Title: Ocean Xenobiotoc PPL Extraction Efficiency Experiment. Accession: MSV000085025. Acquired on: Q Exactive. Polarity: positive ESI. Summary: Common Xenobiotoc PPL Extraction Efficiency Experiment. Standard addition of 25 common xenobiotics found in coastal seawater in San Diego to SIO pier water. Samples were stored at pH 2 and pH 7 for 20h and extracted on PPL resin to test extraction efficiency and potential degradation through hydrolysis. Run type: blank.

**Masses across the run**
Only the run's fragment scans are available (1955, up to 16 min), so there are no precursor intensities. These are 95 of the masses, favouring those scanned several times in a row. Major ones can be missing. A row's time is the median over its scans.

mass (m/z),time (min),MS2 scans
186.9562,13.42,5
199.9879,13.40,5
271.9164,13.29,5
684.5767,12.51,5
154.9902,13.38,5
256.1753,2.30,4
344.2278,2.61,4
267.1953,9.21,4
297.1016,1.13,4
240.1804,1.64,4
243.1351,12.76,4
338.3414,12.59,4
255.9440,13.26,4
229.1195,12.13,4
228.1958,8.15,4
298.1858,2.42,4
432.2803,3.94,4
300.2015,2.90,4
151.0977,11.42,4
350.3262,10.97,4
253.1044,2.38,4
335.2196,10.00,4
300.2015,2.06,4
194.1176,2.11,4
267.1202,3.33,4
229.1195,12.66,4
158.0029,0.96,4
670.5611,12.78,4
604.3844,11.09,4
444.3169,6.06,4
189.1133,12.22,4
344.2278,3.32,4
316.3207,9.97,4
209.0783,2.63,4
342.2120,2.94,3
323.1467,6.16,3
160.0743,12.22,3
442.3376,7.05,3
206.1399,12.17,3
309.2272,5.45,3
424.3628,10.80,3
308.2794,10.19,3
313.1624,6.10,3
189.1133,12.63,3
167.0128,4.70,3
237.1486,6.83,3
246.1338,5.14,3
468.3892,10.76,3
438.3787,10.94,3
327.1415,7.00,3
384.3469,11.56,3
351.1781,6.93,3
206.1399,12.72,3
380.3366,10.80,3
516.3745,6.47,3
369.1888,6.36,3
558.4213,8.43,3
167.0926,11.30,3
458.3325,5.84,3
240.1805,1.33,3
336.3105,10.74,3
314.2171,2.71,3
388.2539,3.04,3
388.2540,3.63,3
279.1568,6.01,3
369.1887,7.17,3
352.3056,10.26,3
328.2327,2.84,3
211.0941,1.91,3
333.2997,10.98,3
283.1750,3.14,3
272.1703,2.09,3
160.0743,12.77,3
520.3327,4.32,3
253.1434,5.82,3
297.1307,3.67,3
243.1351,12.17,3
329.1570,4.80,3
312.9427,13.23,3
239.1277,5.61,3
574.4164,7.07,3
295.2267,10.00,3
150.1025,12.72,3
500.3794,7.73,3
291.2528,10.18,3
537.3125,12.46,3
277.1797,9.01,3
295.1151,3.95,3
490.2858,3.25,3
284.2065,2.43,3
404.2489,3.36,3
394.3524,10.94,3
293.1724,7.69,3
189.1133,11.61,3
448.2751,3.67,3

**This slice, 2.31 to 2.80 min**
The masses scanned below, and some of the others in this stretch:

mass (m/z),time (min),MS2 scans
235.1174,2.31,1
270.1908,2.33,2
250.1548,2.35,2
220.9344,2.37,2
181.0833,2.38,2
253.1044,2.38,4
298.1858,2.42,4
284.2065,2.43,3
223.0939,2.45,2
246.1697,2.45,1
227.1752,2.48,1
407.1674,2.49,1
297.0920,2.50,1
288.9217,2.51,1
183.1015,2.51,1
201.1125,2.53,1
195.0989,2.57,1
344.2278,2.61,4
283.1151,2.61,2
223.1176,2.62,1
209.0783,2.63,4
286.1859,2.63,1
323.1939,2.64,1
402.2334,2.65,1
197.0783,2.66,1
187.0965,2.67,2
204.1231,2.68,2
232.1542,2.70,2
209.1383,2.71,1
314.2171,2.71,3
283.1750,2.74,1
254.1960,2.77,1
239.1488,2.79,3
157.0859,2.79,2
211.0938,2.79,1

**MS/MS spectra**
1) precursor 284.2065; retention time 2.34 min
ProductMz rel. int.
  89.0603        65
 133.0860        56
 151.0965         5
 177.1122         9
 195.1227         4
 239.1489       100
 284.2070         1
[M+NH4]+ of C12H26O6; best candidate, uncertain: 3,6,9,12,15-Pentaoxaheptadecan-1-ol, CCOCCOCCOCCOCCOCCO.
Peak formulas, by exact mass: 89.0603 C4H9O2+; 133.0860 C6H13O3+; 151.0965 C6H15O4+ (loss of C6H15NO2); 195.1227 C8H19O5+ (loss of C4H11NO); 239.1489 C10H23O6+ (loss of C2H7N); 284.2070 C12H30NO6+ precursor
Ranked candidates for C12H26O6 [M+NH4]+: 3,6,9,12,15-Pentaoxaheptadecan-1-ol, CCOCCOCCOCCOCCOCCO 55%; none of these 45%

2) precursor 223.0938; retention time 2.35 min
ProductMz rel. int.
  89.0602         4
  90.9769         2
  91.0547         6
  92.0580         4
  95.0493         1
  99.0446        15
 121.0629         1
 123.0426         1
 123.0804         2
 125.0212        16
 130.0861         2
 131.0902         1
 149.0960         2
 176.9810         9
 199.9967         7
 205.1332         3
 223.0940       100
C10H16NaO4+; most likely C10H16O4 as [M+Na]+. No structure assigned.
Peak formulas, by exact mass: 89.0602 C4H9O2+ (loss of C6H7NaO2); 91.0547 C7H7+; 95.0493 C6H7O+ (loss of C4H9NaO3); 99.0446 C5H7O2+ (loss of C5H9NaO2); 121.0629 C6H10NaO+ (loss of C4H6O3); 123.0426 C5H8NaO2+ (loss of C5H8O2); 125.0212 C4H6NaO3+ (loss of C6H10O); 149.0960 C10H13O+; 223.0940 C10H16NaO4+ precursor
Ranked candidates for C10H16O4 [M+Na]+: Camphoric acid, CC1(C(=O)O)CCC(C(=O)O)C1(C)C 9%; ethyl 6,6-dimethyl-4-oxooxane-2-carboxylate, CCOC(=O)C1CC(=O)CC(C)(C)O1 4%; none of these 87%

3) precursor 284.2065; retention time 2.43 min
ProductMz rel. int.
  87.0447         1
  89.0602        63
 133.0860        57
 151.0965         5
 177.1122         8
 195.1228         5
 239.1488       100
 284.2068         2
[M+NH4]+ of C12H26O6; best candidate, uncertain: 3,6,9,12,15-Pentaoxaheptadecan-1-ol, CCOCCOCCOCCOCCOCCO. Likely class: Organooxygen compounds.
Peak formulas, by exact mass: 89.0602 C4H9O2+; 133.0860 C6H13O3+; 151.0965 C6H15O4+ (loss of C6H15NO2); 195.1228 C8H19O5+ (loss of C4H11NO); 239.1488 C10H23O6+ (loss of C2H7N); 284.2068 C12H30NO6+ precursor
Ranked candidates for C12H26O6 [M+NH4]+: 3,6,9,12,15-Pentaoxaheptadecan-1-ol, CCOCCOCCOCCOCCOCCO 55%; none of these 45%

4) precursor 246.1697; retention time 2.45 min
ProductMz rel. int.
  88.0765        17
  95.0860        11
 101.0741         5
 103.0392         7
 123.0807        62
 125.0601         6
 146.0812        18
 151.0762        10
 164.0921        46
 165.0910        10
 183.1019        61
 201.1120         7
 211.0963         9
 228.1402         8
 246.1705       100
Composition C12H24NO4+; not identified further.
Peak formulas, by exact mass: 95.0860 C7H11+ (loss of C5H13NO4); 103.0392 C4H7O3+ (loss of C8H17NO); 125.0601 C7H9O2+; 151.0762 C9H11O2+; 164.0921 C6H14NO4+ (loss of C6H10); 165.0910 C10H13O2+; 183.1019 C10H15O3+; 201.1120 C10H17O4+ (loss of C2H7N); 246.1705 C12H24NO4+ precursor

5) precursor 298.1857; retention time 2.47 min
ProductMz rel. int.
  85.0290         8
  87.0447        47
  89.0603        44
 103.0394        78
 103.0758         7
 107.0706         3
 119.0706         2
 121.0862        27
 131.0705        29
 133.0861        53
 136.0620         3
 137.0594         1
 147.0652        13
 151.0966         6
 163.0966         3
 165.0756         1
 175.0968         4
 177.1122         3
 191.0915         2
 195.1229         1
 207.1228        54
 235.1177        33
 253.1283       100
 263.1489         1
C12H28NO7+; most likely C12H24O7 as [M+NH4]+. No structure assigned.
Peak formulas, by exact mass: 85.0290 C4H5O2+; 87.0447 C4H7O2+; 89.0603 C4H9O2+; 103.0394 C4H7O3+; 103.0758 C5H11O2+ (loss of C7H17NO5); 121.0862 C5H13O3+ (loss of C7H15NO4); 131.0705 C6H11O3+; 133.0861 C6H13O3+ (loss of C6H15NO4); 147.0652 C6H11O4+; 151.0966 C6H15O4+ (loss of C6H13NO3); 207.1228 C9H19O5+ (loss of C3H9NO2); 235.1177 C10H19O6+; 253.1283 C10H21O7+ (loss of C2H7N)
Ranked candidates for C12H24O7 [M+NH4]+: CCOC(=O)COCCOCCOCCOCCO 48%; none of these 52%

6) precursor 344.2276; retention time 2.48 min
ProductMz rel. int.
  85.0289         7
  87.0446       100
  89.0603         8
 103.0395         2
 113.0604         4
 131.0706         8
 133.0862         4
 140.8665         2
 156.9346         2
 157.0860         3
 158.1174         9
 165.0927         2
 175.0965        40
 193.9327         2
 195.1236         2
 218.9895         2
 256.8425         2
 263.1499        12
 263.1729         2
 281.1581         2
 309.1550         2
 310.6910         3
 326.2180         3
[M+NH4]+ of C14H30O8; best candidate, uncertain: heptaethylene glycol, OCCOCCOCCOCCOCCOCCOCCO.
Peak formulas, by exact mass: 85.0289 C4H5O2+; 87.0446 C4H7O2+; 89.0603 C4H9O2+; 131.0706 C6H11O3+; 133.0862 C6H13O3+; 158.1174 C8H16NO2+; 175.0965 C8H15O4+; 263.1499 C12H23O6+
Ranked candidates for C14H30O8 [M+NH4]+: heptaethylene glycol, OCCOCCOCCOCCOCCOCCOCCO 57%; none of these 43%

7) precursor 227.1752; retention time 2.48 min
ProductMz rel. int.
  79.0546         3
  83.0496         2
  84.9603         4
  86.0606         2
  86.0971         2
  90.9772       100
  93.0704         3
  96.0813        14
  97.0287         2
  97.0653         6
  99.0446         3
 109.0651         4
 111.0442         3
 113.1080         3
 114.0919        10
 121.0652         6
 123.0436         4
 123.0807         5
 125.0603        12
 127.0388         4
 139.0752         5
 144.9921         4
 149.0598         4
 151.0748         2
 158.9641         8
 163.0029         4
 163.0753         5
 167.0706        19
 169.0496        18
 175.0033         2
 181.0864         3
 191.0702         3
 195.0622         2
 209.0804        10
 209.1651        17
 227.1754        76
Ion formula probably C12H23N2O2+.

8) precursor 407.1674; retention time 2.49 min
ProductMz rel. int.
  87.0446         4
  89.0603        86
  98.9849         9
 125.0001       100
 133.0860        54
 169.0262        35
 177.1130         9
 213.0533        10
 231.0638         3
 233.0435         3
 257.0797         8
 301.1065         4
C14H32O11P+; most likely C14H31O11P as [M+H]+. No structure assigned.
Peak formulas, by exact mass: 89.0603 C4H9O2+; 98.9849 H4O4P+; 125.0001 C2H6O4P+; 133.0860 C6H13O3+; 169.0262 C4H10O5P+; 177.1130 C8H17O4+; 213.0533 C6H14O6P+ (loss of C8H18O5); 257.0797 C8H18O7P+ (loss of C6H14O4); 301.1065 C10H22O8P+ (loss of C4H10O3)
Ranked candidates for C14H31O11P [M+H]+: O=P(O)(O)OCCOCCOCCOCCOCCOCCOCCO (in silico) 20%; none of these 80%

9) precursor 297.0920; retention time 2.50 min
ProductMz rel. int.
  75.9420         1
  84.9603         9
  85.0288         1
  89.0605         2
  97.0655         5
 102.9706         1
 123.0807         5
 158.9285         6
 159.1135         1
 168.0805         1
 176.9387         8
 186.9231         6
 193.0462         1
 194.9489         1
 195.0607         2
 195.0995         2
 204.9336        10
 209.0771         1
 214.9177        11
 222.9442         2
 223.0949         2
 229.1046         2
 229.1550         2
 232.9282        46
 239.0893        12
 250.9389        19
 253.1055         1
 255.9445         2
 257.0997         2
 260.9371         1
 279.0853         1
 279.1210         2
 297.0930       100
Low-mass fragments fit 97.0655 C6H9O+.

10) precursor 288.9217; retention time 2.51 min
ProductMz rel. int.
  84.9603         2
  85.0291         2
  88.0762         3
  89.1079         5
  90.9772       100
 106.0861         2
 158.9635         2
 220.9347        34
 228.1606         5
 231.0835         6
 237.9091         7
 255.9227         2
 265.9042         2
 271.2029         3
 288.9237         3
Likely inorganic or metal-containing ion.

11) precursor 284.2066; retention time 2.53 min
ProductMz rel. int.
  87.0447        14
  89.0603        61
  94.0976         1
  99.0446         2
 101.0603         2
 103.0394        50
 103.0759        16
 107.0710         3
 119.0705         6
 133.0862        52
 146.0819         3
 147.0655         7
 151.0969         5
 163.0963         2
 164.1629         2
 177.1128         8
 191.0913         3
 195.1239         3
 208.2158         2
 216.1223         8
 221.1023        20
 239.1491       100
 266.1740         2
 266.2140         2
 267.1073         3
C12H30NO6+; most likely C12H26O6 as [M+NH4]+. No structure assigned.
Peak formulas, by exact mass: 87.0447 C4H7O2+; 89.0603 C4H9O2+; 103.0394 C4H7O3+; 103.0759 C5H11O2+; 119.0705 C5H11O3+; 133.0862 C6H13O3+; 147.0655 C6H11O4+; 151.0969 C6H15O4+ (loss of C6H15NO2); 239.1491 C10H23O6+ (loss of C2H7N)

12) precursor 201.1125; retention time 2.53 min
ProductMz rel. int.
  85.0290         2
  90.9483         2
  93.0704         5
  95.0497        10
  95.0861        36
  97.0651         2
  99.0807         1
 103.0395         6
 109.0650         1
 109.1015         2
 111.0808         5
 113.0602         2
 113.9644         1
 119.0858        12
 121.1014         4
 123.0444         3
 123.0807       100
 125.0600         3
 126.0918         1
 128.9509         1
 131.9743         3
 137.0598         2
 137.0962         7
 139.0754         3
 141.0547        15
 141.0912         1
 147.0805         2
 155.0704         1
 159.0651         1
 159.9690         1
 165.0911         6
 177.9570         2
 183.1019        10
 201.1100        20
Composition C10H17O4+; not identified further.
Peak formulas, by exact mass: 93.0704 C7H9+ (loss of C3H8O4); 95.0497 C6H7O+ (loss of C4H10O3); 95.0861 C7H11+ (loss of C3H6O4); 103.0395 C4H7O3+ (loss of C6H10O); 111.0808 C7H11O+ (loss of C3H6O3); 119.0858 C9H11+; 137.0962 C9H13O+ (loss of CH2O2 + H2O); 141.0547 C7H9O3+ (loss of C3H8O); 165.0911 C10H13O2+ (loss of 2 H2O); 183.1019 C10H15O3+ (loss of H2O)

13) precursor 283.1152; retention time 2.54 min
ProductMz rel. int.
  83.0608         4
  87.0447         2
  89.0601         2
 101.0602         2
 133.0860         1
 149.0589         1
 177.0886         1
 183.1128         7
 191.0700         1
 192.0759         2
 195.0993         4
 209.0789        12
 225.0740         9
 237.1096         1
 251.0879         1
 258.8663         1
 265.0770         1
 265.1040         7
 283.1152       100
C12H20NaO6+; most likely C12H20O6 as [M+Na]+. No structure assigned.
Peak formulas, by exact mass: 87.0447 C4H7O2+ (loss of C8H13NaO4); 89.0601 C4H9O2+ (loss of C8H11NaO4); 101.0602 C5H9O2+ (loss of C7H11NaO4); 133.0860 C6H13O3+ (loss of C6H7NaO3); 177.0886 C9H14NaO2+ (loss of C3H6O4); 191.0700 C11H11O3+; 195.0993 C9H16NaO3+ (loss of C3H4O3); 209.0789 C9H14NaO4+ (loss of C3H6O2); 225.0740 C9H14NaO5+ (loss of C3H6O); 237.1096 C11H18NaO4+ (loss of CH2O2); 283.1152 C12H20NaO6+ precursor

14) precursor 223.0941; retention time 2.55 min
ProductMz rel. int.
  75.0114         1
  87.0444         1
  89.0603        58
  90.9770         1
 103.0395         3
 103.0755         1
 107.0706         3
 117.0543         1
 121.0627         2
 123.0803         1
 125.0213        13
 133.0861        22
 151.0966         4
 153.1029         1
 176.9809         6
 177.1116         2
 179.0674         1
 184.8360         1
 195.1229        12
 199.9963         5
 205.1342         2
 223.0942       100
C10H16NaO4+; most likely C10H16O4 as [M+Na]+. No structure assigned.
Peak formulas, by exact mass: 89.0603 C4H9O2+ (loss of C6H7NaO2); 103.0395 C4H7O3+ (loss of C6H9NaO); 107.0706 C4H11O3+ (loss of C6H5NaO); 125.0213 C4H6NaO3+ (loss of C6H10O); 133.0861 C6H13O3+ (loss of C4H3NaO); 151.0966 C6H15O4+ (loss of C4HNa); 223.0942 C10H16NaO4+ precursor

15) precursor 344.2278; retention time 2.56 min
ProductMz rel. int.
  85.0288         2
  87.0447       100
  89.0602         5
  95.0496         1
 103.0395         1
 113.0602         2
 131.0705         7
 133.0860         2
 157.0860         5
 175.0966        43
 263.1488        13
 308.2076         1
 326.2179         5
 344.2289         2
[M+NH4]+ of C14H30O8; best candidate, uncertain: heptaethylene glycol, OCCOCCOCCOCCOCCOCCOCCO.
Peak formulas, by exact mass: 87.0447 C4H7O2+; 89.0602 C4H9O2+; 131.0705 C6H11O3+; 157.0860 C8H13O3+; 175.0966 C8H15O4+; 263.1488 C12H23O6+; 326.2179 C14H32NO7+ (loss of H2O); 344.2289 C14H34NO8+ precursor
Ranked candidates for C14H30O8 [M+NH4]+: heptaethylene glycol, OCCOCCOCCOCCOCCOCCOCCO 59%; none of these 41%

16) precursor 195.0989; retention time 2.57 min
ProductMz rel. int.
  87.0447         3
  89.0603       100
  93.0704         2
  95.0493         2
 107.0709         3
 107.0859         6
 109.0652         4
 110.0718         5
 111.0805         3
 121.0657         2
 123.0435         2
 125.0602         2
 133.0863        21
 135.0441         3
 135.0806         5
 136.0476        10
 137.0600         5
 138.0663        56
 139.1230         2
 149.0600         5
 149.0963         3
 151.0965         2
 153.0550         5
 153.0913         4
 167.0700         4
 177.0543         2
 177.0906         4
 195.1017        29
Ion formula probably C9H16NaO3+. The call may need more than this one scan.
Peak formulas, by exact mass: 89.0603 C4H9O2+ (loss of C5H7NaO); 107.0859 C8H11+; 109.0652 C7H9O+; 133.0863 C6H13O3+ (loss of C3H3Na); 135.0806 C9H11O+; 195.1017 C9H16NaO3+ precursor

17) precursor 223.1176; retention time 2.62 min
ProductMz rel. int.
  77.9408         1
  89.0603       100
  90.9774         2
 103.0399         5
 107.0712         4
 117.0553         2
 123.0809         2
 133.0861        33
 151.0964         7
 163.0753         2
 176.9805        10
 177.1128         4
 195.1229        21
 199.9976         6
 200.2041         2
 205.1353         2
[M+H]+ of C9H18O6; best candidate, uncertain: 2-[2-[2-(2-hydroxyethoxy)ethoxy]ethoxy]ethyl formate, O=COCCOCCOCCOCCO.
Peak formulas, by exact mass: 89.0603 C4H9O2+ (loss of C5H10O4); 103.0399 C4H7O3+ (loss of C5H12O3); 107.0712 C4H11O3+ (loss of C5H8O3); 133.0861 C6H13O3+ (loss of C3H6O3); 151.0964 C6H15O4+ (loss of C3H4O2); 177.1128 C8H17O4+ (loss of CH2O2); 195.1229 C8H19O5+ (loss of CO)
Ranked candidates for C9H18O6 [M+H]+: 2-[2-[2-(2-hydroxyethoxy)ethoxy]ethoxy]ethyl formate, O=COCCOCCOCCOCCO 52%; none of these 48%

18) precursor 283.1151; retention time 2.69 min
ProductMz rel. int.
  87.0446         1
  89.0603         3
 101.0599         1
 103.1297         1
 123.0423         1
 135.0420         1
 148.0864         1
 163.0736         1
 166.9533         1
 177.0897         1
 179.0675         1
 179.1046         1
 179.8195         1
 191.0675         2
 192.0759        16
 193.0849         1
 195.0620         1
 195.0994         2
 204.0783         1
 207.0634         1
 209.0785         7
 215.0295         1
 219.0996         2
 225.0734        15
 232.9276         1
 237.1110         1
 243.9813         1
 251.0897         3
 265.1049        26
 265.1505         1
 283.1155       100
C12H20NaO6+; most likely C12H20O6 as [M+Na]+. No structure assigned.
Peak formulas, by exact mass: 87.0446 C4H7O2+ (loss of C8H13NaO4); 89.0603 C4H9O2+ (loss of C8H11NaO4); 101.0599 C5H9O2+ (loss of C7H11NaO4); 177.0897 C9H14NaO2+ (loss of C3H6O4); 191.0675 C9H12NaO3+ (loss of C3H8O3); 193.0849 C9H14NaO3+ (loss of C3H6O3); 195.0994 C9H16NaO3+ (loss of C3H4O3); 209.0785 C9H14NaO4+ (loss of C3H6O2); 219.0996 C11H16NaO3+ (loss of CH2O2 + H2O); 225.0734 C9H14NaO5+ (loss of C3H6O); 251.0897 C11H16NaO5+ (loss of CH4O); 265.1049 C12H18NaO5+ (loss of H2O); 283.1155 C12H20NaO6+ precursor

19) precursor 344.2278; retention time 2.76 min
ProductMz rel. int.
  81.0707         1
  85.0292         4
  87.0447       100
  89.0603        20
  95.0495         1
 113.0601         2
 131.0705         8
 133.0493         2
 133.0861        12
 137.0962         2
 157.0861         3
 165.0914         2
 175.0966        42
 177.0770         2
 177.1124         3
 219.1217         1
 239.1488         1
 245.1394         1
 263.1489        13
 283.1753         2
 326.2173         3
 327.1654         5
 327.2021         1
Likely heptaethylene glycol, OCCOCCOCCOCCOCCOCCOCCO (C14H30O8, [M+NH4]+). Likely class: Organooxygen compounds.
Peak formulas, by exact mass: 85.0292 C4H5O2+; 87.0447 C4H7O2+; 89.0603 C4H9O2+; 131.0705 C6H11O3+; 133.0861 C6H13O3+; 175.0966 C8H15O4+; 263.1489 C12H23O6+
Ranked candidates for C14H30O8 [M+NH4]+: heptaethylene glycol, OCCOCCOCCOCCOCCOCCOCCO 84%; none of these 16%

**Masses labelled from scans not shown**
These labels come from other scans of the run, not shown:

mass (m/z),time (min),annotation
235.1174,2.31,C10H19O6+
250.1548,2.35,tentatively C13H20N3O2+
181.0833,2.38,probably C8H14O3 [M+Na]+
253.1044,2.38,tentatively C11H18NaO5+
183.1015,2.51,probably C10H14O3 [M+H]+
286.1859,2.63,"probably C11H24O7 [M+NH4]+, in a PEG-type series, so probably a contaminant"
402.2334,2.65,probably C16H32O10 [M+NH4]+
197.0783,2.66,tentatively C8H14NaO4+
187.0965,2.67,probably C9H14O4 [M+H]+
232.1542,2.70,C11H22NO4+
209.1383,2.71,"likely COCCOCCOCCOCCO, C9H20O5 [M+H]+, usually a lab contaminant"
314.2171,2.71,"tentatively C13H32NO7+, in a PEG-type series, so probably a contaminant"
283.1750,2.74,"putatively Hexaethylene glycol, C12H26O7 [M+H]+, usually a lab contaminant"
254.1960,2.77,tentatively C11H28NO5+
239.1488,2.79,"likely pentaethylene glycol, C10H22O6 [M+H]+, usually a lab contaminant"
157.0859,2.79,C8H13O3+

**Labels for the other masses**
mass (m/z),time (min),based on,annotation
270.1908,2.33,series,"probably an ethoxylated polymer, one of a series 44.026 Da apart in neutral mass"
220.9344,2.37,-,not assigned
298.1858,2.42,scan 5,"probably C12H24O7 [M+NH4]+, in a PEG-type series, so probably a contaminant"
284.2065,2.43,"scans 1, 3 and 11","tentatively 3,6,9,12,15-Pentaoxaheptadecan-1-ol, C12H26O6 [M+NH4]+, usually a lab contaminant"
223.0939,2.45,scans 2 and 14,probably C10H16O4 [M+Na]+
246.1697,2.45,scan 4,C12H24NO4+
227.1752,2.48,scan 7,tentatively C12H23N2O2+
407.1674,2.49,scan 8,probably C14H31O11P [M+H]+
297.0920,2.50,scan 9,not assigned
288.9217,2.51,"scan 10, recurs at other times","probably an inorganic or metal-containing ion (perhaps background, or a peak's tail)"
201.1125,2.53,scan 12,C10H17O4+
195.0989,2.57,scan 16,tentatively C9H16NaO3+
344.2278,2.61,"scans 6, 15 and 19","likely heptaethylene glycol, C14H30O8 [M+NH4]+, usually a lab contaminant"
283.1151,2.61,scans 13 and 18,probably C12H20O6 [M+Na]+
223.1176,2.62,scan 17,"tentatively 2-[2-[2-(2-hydroxyethoxy)ethoxy]ethoxy]ethyl formate, C9H18O6 [M+H]+, usually a lab contaminant"
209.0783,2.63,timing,probably [M+Na]+ of the molecule that gives 187.0965 (C9H14O4)
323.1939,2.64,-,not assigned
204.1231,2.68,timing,probably [M+NH4]+ of the molecule that gives 187.0965 (C9H14O4)
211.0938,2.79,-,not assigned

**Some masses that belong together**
- At 2.67 min, 3 masses probably come from one molecule, C9H14O4: 187.0965 [M+H]+, 209.0783 [M+Na]+ and 204.1231 [M+NH4]+.